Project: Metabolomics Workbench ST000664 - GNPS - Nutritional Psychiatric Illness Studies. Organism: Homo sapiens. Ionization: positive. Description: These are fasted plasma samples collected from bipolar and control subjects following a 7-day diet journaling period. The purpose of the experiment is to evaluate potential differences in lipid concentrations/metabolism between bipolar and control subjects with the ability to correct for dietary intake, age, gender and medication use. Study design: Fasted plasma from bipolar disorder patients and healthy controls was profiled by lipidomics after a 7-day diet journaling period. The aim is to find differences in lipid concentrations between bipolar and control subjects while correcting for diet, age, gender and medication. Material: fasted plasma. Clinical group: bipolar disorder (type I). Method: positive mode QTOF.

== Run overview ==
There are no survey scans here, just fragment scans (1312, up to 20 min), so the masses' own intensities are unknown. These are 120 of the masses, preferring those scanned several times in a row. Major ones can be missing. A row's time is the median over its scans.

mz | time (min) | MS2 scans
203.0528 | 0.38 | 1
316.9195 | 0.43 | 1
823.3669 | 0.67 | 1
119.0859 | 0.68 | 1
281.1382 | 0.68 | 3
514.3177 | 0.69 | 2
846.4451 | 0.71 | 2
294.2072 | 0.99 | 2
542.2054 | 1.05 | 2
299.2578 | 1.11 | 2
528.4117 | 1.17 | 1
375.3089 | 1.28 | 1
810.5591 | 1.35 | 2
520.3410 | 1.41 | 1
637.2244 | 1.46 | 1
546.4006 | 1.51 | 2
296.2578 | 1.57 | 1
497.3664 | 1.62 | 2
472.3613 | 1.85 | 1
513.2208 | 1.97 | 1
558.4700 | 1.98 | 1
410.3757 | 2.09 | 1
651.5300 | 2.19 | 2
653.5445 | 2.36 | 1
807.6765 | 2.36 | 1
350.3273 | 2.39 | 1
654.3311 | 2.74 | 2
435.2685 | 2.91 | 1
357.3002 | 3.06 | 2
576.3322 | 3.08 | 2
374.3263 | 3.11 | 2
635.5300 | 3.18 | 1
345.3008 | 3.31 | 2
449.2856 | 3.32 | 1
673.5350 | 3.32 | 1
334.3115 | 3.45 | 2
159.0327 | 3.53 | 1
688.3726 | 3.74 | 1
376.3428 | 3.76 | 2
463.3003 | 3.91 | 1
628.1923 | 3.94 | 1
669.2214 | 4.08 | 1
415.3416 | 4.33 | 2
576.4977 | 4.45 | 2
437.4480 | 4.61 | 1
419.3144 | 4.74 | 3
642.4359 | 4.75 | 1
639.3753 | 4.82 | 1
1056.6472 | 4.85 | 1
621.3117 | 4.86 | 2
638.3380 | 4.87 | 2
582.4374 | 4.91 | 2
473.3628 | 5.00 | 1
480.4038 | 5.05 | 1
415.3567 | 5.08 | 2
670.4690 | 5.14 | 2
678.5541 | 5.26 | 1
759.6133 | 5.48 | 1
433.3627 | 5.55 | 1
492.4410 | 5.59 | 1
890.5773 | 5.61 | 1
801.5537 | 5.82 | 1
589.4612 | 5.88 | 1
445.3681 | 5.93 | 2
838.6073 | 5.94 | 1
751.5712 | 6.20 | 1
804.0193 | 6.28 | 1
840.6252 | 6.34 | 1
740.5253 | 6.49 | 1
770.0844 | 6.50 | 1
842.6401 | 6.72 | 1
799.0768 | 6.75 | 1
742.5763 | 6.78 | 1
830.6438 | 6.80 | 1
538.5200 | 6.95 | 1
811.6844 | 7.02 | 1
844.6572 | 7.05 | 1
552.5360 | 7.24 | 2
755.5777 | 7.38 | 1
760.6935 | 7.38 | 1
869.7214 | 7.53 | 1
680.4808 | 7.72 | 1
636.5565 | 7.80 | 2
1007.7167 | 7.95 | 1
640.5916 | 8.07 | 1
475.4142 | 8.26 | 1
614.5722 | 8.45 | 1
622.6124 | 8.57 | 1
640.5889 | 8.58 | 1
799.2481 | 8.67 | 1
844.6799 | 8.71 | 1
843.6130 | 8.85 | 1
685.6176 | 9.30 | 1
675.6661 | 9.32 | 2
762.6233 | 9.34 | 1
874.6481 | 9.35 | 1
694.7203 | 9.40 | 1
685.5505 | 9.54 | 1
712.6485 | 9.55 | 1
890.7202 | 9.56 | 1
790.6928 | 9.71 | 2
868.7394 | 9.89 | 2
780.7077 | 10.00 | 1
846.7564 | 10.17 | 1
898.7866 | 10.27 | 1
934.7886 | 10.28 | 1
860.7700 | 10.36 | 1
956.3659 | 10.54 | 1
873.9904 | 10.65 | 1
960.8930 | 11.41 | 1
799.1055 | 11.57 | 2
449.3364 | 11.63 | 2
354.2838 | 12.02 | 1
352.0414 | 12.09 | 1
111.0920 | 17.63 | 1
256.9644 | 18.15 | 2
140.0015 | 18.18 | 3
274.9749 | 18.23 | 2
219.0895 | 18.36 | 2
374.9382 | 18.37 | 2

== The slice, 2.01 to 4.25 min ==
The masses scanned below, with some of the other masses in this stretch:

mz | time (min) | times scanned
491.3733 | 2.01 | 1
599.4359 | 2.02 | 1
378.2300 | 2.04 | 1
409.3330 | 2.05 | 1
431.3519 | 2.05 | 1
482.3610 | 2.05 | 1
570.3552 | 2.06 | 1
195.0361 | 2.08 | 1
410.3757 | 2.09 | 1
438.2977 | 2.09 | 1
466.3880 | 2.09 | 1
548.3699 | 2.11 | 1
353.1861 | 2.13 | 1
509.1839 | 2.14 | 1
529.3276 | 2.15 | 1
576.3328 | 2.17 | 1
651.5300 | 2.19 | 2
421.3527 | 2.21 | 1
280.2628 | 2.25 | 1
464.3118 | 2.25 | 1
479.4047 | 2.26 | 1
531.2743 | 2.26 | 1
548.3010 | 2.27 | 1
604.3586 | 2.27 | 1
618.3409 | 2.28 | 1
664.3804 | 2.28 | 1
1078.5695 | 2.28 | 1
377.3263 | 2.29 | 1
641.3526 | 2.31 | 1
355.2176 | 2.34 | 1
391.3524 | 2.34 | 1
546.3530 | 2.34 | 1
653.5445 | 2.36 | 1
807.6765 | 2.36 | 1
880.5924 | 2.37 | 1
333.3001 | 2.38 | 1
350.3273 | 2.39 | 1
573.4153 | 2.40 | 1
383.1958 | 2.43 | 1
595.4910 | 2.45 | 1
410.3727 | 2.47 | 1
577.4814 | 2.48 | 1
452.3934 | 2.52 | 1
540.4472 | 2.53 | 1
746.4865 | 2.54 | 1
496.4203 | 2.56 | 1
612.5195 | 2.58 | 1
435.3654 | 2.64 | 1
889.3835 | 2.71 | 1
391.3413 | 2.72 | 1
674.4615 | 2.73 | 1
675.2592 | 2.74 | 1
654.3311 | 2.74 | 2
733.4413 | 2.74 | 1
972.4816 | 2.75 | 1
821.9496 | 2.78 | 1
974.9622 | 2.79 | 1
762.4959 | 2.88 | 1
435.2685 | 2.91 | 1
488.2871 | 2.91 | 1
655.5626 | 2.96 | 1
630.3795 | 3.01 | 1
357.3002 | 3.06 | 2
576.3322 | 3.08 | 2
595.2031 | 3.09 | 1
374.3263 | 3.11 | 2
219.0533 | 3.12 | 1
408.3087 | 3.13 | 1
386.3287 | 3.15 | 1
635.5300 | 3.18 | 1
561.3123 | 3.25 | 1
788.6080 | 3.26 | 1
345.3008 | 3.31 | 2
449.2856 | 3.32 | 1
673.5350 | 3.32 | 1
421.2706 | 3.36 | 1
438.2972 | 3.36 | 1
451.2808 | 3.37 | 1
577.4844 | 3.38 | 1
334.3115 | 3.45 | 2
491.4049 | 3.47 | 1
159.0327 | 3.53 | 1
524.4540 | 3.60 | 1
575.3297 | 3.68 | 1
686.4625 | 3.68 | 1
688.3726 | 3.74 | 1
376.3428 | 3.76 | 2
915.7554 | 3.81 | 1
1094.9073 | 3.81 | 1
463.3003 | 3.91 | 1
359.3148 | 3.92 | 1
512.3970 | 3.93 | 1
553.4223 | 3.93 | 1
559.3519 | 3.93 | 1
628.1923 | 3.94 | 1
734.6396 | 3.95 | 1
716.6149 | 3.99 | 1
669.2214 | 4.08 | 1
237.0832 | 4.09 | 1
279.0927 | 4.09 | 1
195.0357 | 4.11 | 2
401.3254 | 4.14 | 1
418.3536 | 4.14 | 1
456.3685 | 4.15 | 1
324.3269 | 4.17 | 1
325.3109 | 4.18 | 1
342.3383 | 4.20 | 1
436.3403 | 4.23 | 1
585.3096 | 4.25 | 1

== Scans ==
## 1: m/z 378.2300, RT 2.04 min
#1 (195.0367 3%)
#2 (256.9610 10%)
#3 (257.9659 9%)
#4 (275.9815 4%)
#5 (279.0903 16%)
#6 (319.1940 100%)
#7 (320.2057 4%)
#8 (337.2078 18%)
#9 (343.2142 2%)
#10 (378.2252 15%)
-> Tentative composition C21H32NO5+. Possibly formed in the source. Much of the strong signal is not assigned to this ion.

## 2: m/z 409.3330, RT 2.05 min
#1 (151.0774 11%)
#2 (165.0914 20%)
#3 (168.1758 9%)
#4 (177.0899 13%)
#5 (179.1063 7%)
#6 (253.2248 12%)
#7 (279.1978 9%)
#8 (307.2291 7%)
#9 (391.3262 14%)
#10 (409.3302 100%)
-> Tentative composition C25H45O4+. This scan alone may not settle the call.

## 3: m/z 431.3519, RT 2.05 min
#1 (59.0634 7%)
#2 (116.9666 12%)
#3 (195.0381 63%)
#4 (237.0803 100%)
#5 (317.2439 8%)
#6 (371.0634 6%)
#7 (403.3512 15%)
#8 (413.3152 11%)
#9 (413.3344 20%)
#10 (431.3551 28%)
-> Tentative composition C28H47O3+. Another ion of the same compound would help confirm this.

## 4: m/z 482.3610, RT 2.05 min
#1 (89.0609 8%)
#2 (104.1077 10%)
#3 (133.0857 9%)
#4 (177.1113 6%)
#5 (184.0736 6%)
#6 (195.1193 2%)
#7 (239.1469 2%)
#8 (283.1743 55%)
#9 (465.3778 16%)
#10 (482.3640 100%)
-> Tentative composition C24H53NO6P+.

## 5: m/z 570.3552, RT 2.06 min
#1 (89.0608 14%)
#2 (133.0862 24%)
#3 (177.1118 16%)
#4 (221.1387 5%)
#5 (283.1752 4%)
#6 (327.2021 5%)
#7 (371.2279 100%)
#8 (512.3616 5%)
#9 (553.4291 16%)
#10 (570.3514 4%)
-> Tentative composition C28H54NNaO7P+. This scan alone may not settle the call.

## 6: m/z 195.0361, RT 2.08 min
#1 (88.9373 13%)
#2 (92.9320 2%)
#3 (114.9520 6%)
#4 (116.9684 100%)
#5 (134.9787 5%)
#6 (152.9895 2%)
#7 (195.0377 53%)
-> Reads as inorganic or metal-containing ion.

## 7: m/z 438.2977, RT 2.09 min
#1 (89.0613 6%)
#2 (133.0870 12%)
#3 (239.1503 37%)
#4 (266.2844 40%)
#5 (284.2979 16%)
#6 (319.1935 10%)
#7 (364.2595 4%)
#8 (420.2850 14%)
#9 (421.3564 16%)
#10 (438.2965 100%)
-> The ion is C21H45NO6P+. This scan alone may not settle the call.

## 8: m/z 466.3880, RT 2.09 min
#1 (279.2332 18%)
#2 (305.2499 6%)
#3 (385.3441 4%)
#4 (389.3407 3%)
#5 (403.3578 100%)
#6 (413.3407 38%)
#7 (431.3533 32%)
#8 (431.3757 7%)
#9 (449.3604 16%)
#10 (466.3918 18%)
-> A weak lead: FA 28:4;O2, C28H48O4, [M+NH4]+.
Peaks: 466.3918 C28H52NO4+ (precursor); 431.3533 C28H47O3+ (loss of H2O + NH3); 413.3407 C28H45O2+ (loss of 2 H2O + NH3); 403.3578 C27H47O2+ (loss of CH5NO2); 305.2499 C20H33O2+ (loss of C8H19NO2); 279.2332 C18H31O2+ (loss of C10H21NO2)

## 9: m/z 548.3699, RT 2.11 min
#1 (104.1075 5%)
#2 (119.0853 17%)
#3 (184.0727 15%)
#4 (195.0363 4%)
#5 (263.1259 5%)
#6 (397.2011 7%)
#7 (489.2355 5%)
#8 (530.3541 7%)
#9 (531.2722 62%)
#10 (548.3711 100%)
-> The ion is C28H55NO7P+. This scan alone may not settle the call.

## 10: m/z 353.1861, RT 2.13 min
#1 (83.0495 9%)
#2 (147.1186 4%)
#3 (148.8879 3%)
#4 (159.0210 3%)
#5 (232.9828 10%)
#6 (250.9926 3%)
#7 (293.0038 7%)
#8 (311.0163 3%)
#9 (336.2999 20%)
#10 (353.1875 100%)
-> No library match. No formula scored well. By mass alone: 83.0495 C5H7O+.

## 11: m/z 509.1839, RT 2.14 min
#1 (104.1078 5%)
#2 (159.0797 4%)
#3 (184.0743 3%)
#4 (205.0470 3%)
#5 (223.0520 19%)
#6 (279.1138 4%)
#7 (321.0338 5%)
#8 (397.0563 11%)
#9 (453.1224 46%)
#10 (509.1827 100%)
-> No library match. No formula scored well. Mass differences fit C4H8 to 453.1224. By mass alone: 104.1078 C5H14NO+.

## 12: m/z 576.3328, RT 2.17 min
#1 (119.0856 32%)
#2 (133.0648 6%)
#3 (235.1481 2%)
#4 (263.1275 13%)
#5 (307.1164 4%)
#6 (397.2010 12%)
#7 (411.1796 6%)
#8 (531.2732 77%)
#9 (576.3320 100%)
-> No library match. Ranked ion formulas (unconfirmed): C35H46NO6+, score 0.47; C28H51NO9P+, score 0.14. Mass differences fit C2H7N to 531.2732. By mass alone: 119.0856 C9H11+.

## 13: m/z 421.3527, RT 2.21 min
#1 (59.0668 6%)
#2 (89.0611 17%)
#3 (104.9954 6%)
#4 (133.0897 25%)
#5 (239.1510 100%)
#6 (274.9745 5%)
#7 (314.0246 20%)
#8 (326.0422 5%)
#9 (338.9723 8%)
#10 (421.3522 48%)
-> Tentative composition C23H49O6+. Another ion of the same compound would help confirm this.

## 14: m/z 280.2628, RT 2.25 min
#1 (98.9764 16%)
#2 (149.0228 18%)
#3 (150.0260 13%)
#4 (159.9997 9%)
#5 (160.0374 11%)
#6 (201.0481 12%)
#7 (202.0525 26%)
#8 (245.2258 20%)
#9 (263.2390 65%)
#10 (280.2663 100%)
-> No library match. No formula scored well. Mass differences fit H2O + NH3 to 245.2258.

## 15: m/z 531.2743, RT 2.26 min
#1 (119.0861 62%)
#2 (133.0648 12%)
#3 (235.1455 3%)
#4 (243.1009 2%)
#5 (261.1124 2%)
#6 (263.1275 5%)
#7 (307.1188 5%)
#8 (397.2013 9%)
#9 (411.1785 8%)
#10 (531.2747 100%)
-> Tentative composition C33H39O6+. Another ion of the same compound would help confirm this.
Peaks: 531.2747 C33H39O6+ (precursor); 411.1785 C24H27O6+ (loss of C9H12); 397.2013 C24H29O5+ (loss of C9H10O); 307.1188 C16H19O6+; 263.1275 C15H19O4+; 133.0648 C9H9O+; 119.0861 C9H11+

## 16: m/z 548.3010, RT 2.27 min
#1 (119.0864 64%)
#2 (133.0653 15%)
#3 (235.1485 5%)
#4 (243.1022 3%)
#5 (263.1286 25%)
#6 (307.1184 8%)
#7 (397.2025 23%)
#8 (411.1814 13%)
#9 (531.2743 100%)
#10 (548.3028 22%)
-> C33H42NO6+; most likely C33H38O6 as [M+NH4]+. No structure assigned.
Peaks: 548.3028 C33H42NO6+ (precursor); 531.2743 C33H39O6+ (loss of NH3); 411.1814 C24H27O6+ (loss of C9H15N); 397.2025 C24H29O5+ (loss of C9H13NO); 307.1184 C16H19O6+; 263.1286 C15H19O4+; 235.1485 C18H19+; 133.0653 C9H9O+; 119.0864 C9H11+

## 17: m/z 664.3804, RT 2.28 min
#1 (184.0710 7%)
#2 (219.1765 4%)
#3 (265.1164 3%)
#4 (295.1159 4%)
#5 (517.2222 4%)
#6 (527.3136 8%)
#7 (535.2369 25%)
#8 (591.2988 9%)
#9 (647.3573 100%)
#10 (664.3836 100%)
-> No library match. No formula scored well. Mass differences fit NH3 to 647.3573.

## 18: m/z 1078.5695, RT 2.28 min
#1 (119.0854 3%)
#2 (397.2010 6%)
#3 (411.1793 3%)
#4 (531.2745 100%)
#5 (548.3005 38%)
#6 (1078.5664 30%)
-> Elutes with scan 16, and the two masses fit one molecule, C33H38O6, as [M+NH4]+ there and [2M+NH4]+ here. That would make the ion C66H80NO12+.

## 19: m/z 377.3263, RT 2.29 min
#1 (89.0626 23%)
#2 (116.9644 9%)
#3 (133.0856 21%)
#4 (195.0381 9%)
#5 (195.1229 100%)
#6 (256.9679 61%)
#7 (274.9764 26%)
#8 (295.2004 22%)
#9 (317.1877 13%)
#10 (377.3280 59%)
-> Tentative composition C21H45O5+.

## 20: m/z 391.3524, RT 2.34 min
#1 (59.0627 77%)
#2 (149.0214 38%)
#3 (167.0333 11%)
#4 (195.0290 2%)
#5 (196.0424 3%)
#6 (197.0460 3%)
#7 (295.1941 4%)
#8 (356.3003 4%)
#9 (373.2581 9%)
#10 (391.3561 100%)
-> Tentative composition C21H47N2O4+. Another ion of the same compound would help confirm this.

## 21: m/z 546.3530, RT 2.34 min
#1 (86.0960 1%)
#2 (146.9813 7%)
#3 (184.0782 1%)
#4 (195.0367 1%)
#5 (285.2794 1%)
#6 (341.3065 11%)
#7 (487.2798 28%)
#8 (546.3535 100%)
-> Likely the lipid LPC 18:0 (C26H54NO7P, [M+Na]+).
Peaks: 546.3535 C26H54NNaO7P+ (precursor); 487.2798 C23H45NaO7P+ (loss of C3H9N); 341.3065 C21H41O3+; 146.9813 C2H5NaO4P+

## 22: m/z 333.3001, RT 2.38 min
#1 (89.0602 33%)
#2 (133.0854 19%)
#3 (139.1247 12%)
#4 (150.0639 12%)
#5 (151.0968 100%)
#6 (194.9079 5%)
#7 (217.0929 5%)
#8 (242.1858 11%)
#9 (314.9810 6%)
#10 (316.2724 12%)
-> C19H41O4+; most likely C19H40O4 as [M+H]+. No structure assigned. Class: Organooxygen compounds. This scan alone may not settle the call.
Peaks: 151.0968 C6H15O4+ (loss of C13H26)
Structure candidates for C19H40O4 [M+H]+, most likely first: 2-[2-(2-tridecoxyethoxy)ethoxy]ethanol, CCCCCCCCCCCCCOCCOCCOCCO 0.37; 2-[2-[2-(11-methyldodecoxy)ethoxy]ethoxy]ethanol, CC(C)CCCCCCCCCCOCCOCCOCCO 0.03; not listed 0.60

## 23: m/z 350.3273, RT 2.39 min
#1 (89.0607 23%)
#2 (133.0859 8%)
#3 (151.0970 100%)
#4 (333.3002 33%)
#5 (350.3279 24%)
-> Comes out with scan 22, and the two masses fit one molecule, C19H40O4, as [M+H]+ there and [M+NH4]+ here. [M+NH4]+ of C19H40O4; a weak lead is 2-[2-(2-tridecoxyethoxy)ethoxy]ethanol, CCCCCCCCCCCCCOCCOCCOCCO or something close to it. Class: Organooxygen compounds.
Peaks: 350.3279 C19H44NO4+ (precursor); 333.3002 C19H41O4+ (loss of NH3); 151.0970 C6H15O4+ (loss of C13H29N)

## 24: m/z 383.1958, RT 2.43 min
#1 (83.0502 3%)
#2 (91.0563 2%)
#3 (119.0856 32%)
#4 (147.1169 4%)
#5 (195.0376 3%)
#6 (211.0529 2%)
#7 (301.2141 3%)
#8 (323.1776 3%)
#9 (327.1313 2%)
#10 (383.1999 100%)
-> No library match. No formula scored well. By mass alone: 147.1169 C11H15+, 119.0856 C9H11+, 83.0502 C5H7O+.

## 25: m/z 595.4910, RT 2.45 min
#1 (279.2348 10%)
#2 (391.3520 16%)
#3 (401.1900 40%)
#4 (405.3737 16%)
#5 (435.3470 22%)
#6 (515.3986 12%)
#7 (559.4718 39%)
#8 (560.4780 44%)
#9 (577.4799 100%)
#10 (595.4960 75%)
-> The ion is C36H67O6+. This scan alone may not settle the call.

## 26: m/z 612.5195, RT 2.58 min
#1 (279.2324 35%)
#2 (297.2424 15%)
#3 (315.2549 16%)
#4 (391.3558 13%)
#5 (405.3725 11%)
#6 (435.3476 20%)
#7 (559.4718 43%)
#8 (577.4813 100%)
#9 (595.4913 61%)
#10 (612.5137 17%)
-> C36H70NO6+; most likely C36H66O6 as [M+NH4]+. No structure assigned.
Peaks: 612.5137 C36H70NO6+ (precursor); 595.4913 C36H67O6+ (loss of NH3); 577.4813 C36H65O5+ (loss of H2O + NH3); 559.4718 C36H63O4+ (loss of 2 H2O + NH3); 405.3725 C27H49O2+; 391.3558 C26H47O2+; 315.2549 C18H35O4+; 297.2424 C18H33O3+; 279.2324 C18H31O2+

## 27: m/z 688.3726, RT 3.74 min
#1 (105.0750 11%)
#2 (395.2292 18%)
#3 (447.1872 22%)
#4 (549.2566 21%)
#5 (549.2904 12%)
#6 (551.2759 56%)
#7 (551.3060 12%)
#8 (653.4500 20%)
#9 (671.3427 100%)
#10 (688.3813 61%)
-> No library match. No formula scored well.

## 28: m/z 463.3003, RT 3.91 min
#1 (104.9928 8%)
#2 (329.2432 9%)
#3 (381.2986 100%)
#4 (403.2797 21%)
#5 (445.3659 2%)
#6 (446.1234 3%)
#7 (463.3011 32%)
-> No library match. Ranked ion formulas (unconfirmed): C22H43N2O8+, score 0.09. Mass differences fit C2H4O2 to 403.2797.

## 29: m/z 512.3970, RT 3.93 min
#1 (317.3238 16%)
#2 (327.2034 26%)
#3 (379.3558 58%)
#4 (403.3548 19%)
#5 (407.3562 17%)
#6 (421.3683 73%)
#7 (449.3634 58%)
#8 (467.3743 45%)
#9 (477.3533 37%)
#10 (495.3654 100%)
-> The ion is C29H54NO6+.
Peaks: 467.3743 C28H51O5+ (loss of CH3NO); 449.3634 C28H49O4+ (loss of CH5NO2); 421.3683 C27H49O3+ (loss of C2H5NO3); 379.3558 C25H47O2+ (loss of C4H7NO4); 327.2034 C17H29NO5+•

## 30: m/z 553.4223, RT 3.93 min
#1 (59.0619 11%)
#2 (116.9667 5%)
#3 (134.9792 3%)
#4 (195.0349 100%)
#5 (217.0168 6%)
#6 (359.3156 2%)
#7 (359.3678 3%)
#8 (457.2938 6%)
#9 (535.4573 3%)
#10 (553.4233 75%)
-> Tentative composition C31H57N2O6+. Another ion of the same compound would help confirm this. Much of the strong signal is not assigned to this ion.

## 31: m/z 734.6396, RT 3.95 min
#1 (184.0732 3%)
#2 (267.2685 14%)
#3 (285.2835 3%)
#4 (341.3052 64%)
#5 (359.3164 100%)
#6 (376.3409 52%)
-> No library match. Ranked ion formulas (unconfirmed): C42H89NO6P+, score 0.20.

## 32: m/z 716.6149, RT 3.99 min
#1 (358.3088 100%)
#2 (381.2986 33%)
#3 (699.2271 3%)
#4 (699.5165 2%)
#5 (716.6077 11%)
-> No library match. Ranked ion formulas (unconfirmed): C45H82NO5+, score 0.08.

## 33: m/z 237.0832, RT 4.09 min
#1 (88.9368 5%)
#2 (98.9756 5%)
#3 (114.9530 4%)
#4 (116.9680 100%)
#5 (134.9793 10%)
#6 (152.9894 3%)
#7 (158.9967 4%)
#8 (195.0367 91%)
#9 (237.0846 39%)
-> Reads as inorganic or metal-containing ion.

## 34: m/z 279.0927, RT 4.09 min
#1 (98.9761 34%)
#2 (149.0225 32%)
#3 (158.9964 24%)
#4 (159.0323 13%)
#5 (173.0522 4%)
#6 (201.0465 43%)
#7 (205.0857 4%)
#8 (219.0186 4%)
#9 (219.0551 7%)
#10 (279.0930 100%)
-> [M+H]+ of C18H15OP: Triphenylphosphine oxide, O=P(c1ccccc1)(c1ccccc1)c1ccccc1, or an isomer much like it.

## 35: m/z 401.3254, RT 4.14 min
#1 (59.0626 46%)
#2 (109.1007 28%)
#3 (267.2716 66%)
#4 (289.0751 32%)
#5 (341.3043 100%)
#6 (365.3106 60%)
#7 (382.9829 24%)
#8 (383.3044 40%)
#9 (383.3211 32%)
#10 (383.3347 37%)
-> Tentative composition C23H45O5+.

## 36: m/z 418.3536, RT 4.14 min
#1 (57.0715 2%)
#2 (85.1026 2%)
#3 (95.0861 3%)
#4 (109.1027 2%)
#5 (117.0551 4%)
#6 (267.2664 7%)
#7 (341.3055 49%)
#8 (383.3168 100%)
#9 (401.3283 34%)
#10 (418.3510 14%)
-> C23H48NO5+; most likely C23H44O5 as [M+NH4]+. No structure assigned. Class: Glycerolipids.
Peaks: 418.3510 C23H48NO5+ (precursor); 401.3283 C23H45O5+ (loss of NH3); 383.3168 C23H43O4+ (loss of H2O + NH3); 341.3055 C21H41O3+ (loss of C2H7NO2)

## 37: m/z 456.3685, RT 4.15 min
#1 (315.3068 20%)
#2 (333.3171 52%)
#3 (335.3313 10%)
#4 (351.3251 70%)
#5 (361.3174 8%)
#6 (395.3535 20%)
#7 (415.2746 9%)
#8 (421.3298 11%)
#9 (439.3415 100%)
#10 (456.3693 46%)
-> C26H50NO5+; most likely C26H46O5 as [M+NH4]+. No structure assigned.
Peaks: 456.3693 C26H50NO5+ (precursor); 439.3415 C26H47O5+ (loss of NH3); 421.3298 C26H45O4+ (loss of H2O + NH3); 395.3535 C25H47O3+ (loss of CH3NO2); 351.3251 C23H43O2+ (loss of C3H7NO3); 335.3313 C23H43O+ (loss of C3H7NO4); 333.3171 C23H41O+ (loss of C3H9NO4); 315.3068 C23H39+
Structure candidates for C26H46O5 [M+NH4]+, most likely first: CCCCCCCCCCCCCCCCCC=C1CC(CO)(COC(C)=O)OC1=O 0.46; not listed 0.54

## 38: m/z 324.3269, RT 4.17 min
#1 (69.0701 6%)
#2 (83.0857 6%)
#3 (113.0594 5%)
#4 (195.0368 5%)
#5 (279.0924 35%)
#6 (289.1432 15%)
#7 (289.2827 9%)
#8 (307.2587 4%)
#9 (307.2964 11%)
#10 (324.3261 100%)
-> The ion is C21H42NO+. This scan alone may not settle the call.

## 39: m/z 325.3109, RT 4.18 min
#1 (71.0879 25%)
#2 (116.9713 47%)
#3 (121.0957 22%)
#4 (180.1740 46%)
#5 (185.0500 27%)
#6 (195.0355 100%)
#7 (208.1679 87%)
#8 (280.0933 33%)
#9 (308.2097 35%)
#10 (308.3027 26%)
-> The ion is C21H41O2+. This scan alone may not settle the call.

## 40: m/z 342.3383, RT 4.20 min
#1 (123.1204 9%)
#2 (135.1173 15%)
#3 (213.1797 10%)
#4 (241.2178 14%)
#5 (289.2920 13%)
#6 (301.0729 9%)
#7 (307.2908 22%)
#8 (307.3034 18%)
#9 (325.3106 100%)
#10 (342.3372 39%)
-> Tentative composition C21H44NO2+.
Peaks: 342.3372 C21H44NO2+ (precursor); 325.3106 C21H41O2+ (loss of NH3); 241.2178 C15H29O2+ (loss of C6H15N); 135.1173 C10H15+

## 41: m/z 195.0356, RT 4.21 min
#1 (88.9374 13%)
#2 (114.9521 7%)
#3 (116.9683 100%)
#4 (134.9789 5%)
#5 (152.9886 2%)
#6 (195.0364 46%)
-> Reads as inorganic or metal-containing ion.

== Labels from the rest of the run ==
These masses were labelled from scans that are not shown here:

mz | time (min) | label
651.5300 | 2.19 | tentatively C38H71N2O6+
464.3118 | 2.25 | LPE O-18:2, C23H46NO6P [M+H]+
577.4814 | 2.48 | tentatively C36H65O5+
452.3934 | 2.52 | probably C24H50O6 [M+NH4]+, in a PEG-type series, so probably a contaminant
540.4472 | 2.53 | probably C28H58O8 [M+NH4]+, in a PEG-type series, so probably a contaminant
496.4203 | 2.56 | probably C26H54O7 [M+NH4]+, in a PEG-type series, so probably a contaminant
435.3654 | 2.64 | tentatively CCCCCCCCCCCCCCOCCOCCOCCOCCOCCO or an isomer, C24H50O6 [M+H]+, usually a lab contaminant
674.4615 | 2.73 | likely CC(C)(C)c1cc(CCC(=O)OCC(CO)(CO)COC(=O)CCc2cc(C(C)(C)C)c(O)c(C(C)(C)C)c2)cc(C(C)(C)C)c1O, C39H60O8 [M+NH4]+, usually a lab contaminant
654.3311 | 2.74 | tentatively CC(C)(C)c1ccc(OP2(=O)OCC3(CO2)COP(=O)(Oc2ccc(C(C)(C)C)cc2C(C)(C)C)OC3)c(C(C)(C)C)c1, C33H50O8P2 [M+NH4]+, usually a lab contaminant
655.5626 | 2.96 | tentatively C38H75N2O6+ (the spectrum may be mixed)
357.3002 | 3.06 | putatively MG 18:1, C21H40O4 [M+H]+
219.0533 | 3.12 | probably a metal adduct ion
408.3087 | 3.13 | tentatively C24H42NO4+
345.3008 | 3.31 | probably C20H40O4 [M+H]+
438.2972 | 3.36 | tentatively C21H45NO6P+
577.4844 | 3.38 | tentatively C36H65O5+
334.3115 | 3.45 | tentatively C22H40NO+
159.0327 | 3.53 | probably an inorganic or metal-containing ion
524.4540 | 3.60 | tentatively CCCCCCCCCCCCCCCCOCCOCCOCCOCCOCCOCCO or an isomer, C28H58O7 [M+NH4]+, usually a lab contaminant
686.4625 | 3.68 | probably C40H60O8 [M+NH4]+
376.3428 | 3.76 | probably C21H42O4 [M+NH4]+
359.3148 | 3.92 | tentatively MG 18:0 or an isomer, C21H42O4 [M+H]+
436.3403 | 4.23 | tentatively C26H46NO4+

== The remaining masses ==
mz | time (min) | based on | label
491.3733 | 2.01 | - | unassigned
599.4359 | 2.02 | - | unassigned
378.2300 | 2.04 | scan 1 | tentatively C21H32NO5+ (the spectrum may be mixed)
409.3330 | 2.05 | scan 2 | tentatively C25H45O4+
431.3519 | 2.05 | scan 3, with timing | probably [M+H-H2O]+ of the molecule that gives 466.3880 (tentatively FA 28:4;O2)
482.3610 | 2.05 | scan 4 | tentatively C24H53NO6P+
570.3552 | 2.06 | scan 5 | tentatively C28H54NNaO7P+
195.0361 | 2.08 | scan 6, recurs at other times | probably an inorganic or metal-containing ion (perhaps background, or a peak's tail)
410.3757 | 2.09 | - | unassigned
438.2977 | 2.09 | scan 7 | probably C21H45NO6P+
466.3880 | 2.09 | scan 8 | tentatively FA 28:4;O2, C28H48O4 [M+NH4]+
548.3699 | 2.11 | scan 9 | probably C28H55NO7P+
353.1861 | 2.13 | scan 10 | unassigned
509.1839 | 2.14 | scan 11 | unassigned
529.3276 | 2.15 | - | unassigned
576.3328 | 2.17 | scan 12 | unassigned
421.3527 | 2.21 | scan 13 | tentatively C23H49O6+
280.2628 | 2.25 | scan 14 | unassigned
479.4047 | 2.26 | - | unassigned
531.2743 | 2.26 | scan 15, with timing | probably [M+H]+ of the molecule that gives 548.3010 (C33H38O6)
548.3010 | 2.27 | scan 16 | probably C33H38O6 [M+NH4]+
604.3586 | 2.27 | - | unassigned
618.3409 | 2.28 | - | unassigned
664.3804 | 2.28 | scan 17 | unassigned
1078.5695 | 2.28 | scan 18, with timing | probably [2M+NH4]+ of the molecule that gives 548.3010 (C33H38O6)
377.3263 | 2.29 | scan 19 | tentatively C21H45O5+
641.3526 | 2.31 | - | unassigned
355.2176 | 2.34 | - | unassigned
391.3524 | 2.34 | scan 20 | tentatively C21H47N2O4+
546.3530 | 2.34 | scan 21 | likely LPC 18:0, C26H54NO7P [M+Na]+
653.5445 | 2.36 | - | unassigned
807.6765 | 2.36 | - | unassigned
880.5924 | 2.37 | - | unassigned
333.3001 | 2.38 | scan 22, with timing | probably [M+H]+ of the molecule that gives 350.3273 (tentatively 2-[2-(2-tridecoxyethoxy)ethoxy]ethanol or an isomer), usually a lab contaminant
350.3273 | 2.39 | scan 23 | tentatively 2-[2-(2-tridecoxyethoxy)ethoxy]ethanol or an isomer, C19H40O4 [M+NH4]+, usually a lab contaminant
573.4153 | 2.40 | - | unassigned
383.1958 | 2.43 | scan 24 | unassigned
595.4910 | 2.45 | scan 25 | probably C36H67O6+
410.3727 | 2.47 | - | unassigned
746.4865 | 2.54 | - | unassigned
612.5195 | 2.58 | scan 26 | probably C36H66O6 [M+NH4]+
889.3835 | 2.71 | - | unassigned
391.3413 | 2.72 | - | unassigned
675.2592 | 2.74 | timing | probably [M+K]+ of the molecule that gives 654.3311 (C33H50O8P2), usually a lab contaminant
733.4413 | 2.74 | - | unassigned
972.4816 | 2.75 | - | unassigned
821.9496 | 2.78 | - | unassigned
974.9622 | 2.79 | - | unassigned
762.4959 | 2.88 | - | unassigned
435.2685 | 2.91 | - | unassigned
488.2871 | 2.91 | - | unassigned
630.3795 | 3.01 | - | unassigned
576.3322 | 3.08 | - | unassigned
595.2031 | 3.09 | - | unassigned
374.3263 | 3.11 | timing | probably [M+NH4]+ of the molecule that gives 357.3002 (putatively MG 18:1)
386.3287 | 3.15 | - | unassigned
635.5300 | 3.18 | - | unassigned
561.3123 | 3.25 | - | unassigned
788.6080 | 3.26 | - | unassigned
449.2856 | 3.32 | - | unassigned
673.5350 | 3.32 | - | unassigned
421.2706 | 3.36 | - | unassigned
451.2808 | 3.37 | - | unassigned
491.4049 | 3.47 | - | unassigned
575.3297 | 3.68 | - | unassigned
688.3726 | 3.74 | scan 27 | unassigned
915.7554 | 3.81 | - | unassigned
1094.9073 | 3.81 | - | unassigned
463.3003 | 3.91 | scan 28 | unassigned
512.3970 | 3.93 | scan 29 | C29H54NO6+
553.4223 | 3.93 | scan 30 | tentatively C31H57N2O6+ (the spectrum may be mixed)
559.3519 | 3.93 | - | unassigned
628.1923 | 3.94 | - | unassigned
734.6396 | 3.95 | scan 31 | unassigned
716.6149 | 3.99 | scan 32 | unassigned
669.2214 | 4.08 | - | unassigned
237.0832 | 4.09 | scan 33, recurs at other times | probably an inorganic or metal-containing ion (perhaps background, or a peak's tail)
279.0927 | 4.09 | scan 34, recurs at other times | likely Triphenylphosphine oxide or an isomer, C18H15OP [M+H]+, usually a lab contaminant (perhaps background, or a peak's tail)
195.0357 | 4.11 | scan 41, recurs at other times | probably an inorganic or metal-containing ion (perhaps background, or a peak's tail)
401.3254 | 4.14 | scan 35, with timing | probably [M+H]+ of the molecule that gives 418.3536 (C23H44O5)
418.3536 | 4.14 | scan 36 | probably C23H44O5 [M+NH4]+
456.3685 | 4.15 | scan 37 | probably C26H46O5 [M+NH4]+
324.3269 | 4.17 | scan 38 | probably C21H42NO+
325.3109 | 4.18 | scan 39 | probably C21H41O2+
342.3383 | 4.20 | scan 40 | tentatively C21H44NO2+
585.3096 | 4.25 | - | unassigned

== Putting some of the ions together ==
- At 2.09 min, 2 masses probably come from one molecule, tentatively FA 28:4;O2 (C28H48O4): 466.3880 [M+NH4]+ and 431.3519 [M+H-H2O]+.
- At 2.27 min, 3 masses probably come from one molecule, C33H38O6: 548.3010 [M+NH4]+, 531.2743 [M+H]+ and 1078.5695 [2M+NH4]+.
- At 2.39 min, 2 masses probably come from one molecule, tentatively 2-[2-(2-tridecoxyethoxy)ethoxy]ethanol or an isomer (C19H40O4), usually a lab contaminant: 350.3273 [M+NH4]+ and 333.3001 [M+H]+.
- At 2.74 min, 2 masses probably come from one molecule, tentatively CC(C)(C)c1ccc(OP2(=O)OCC3(CO2)COP(=O)(Oc2ccc(C(C)(C)C)cc2C(C)(C)C)OC3)c(C(C)(C)C)c1 (C33H50O8P2), usually a lab contaminant: 654.3311 [M+NH4]+ and 675.2592 [M+K]+.
- At 3.06 min, 2 masses probably come from one molecule, putatively MG 18:1 (C21H40O4): 357.3002 [M+H]+ and 374.3263 [M+NH4]+.
- At 4.14 min, 2 masses probably come from one molecule, C23H44O5: 418.3536 [M+NH4]+ and 401.3254 [M+H]+.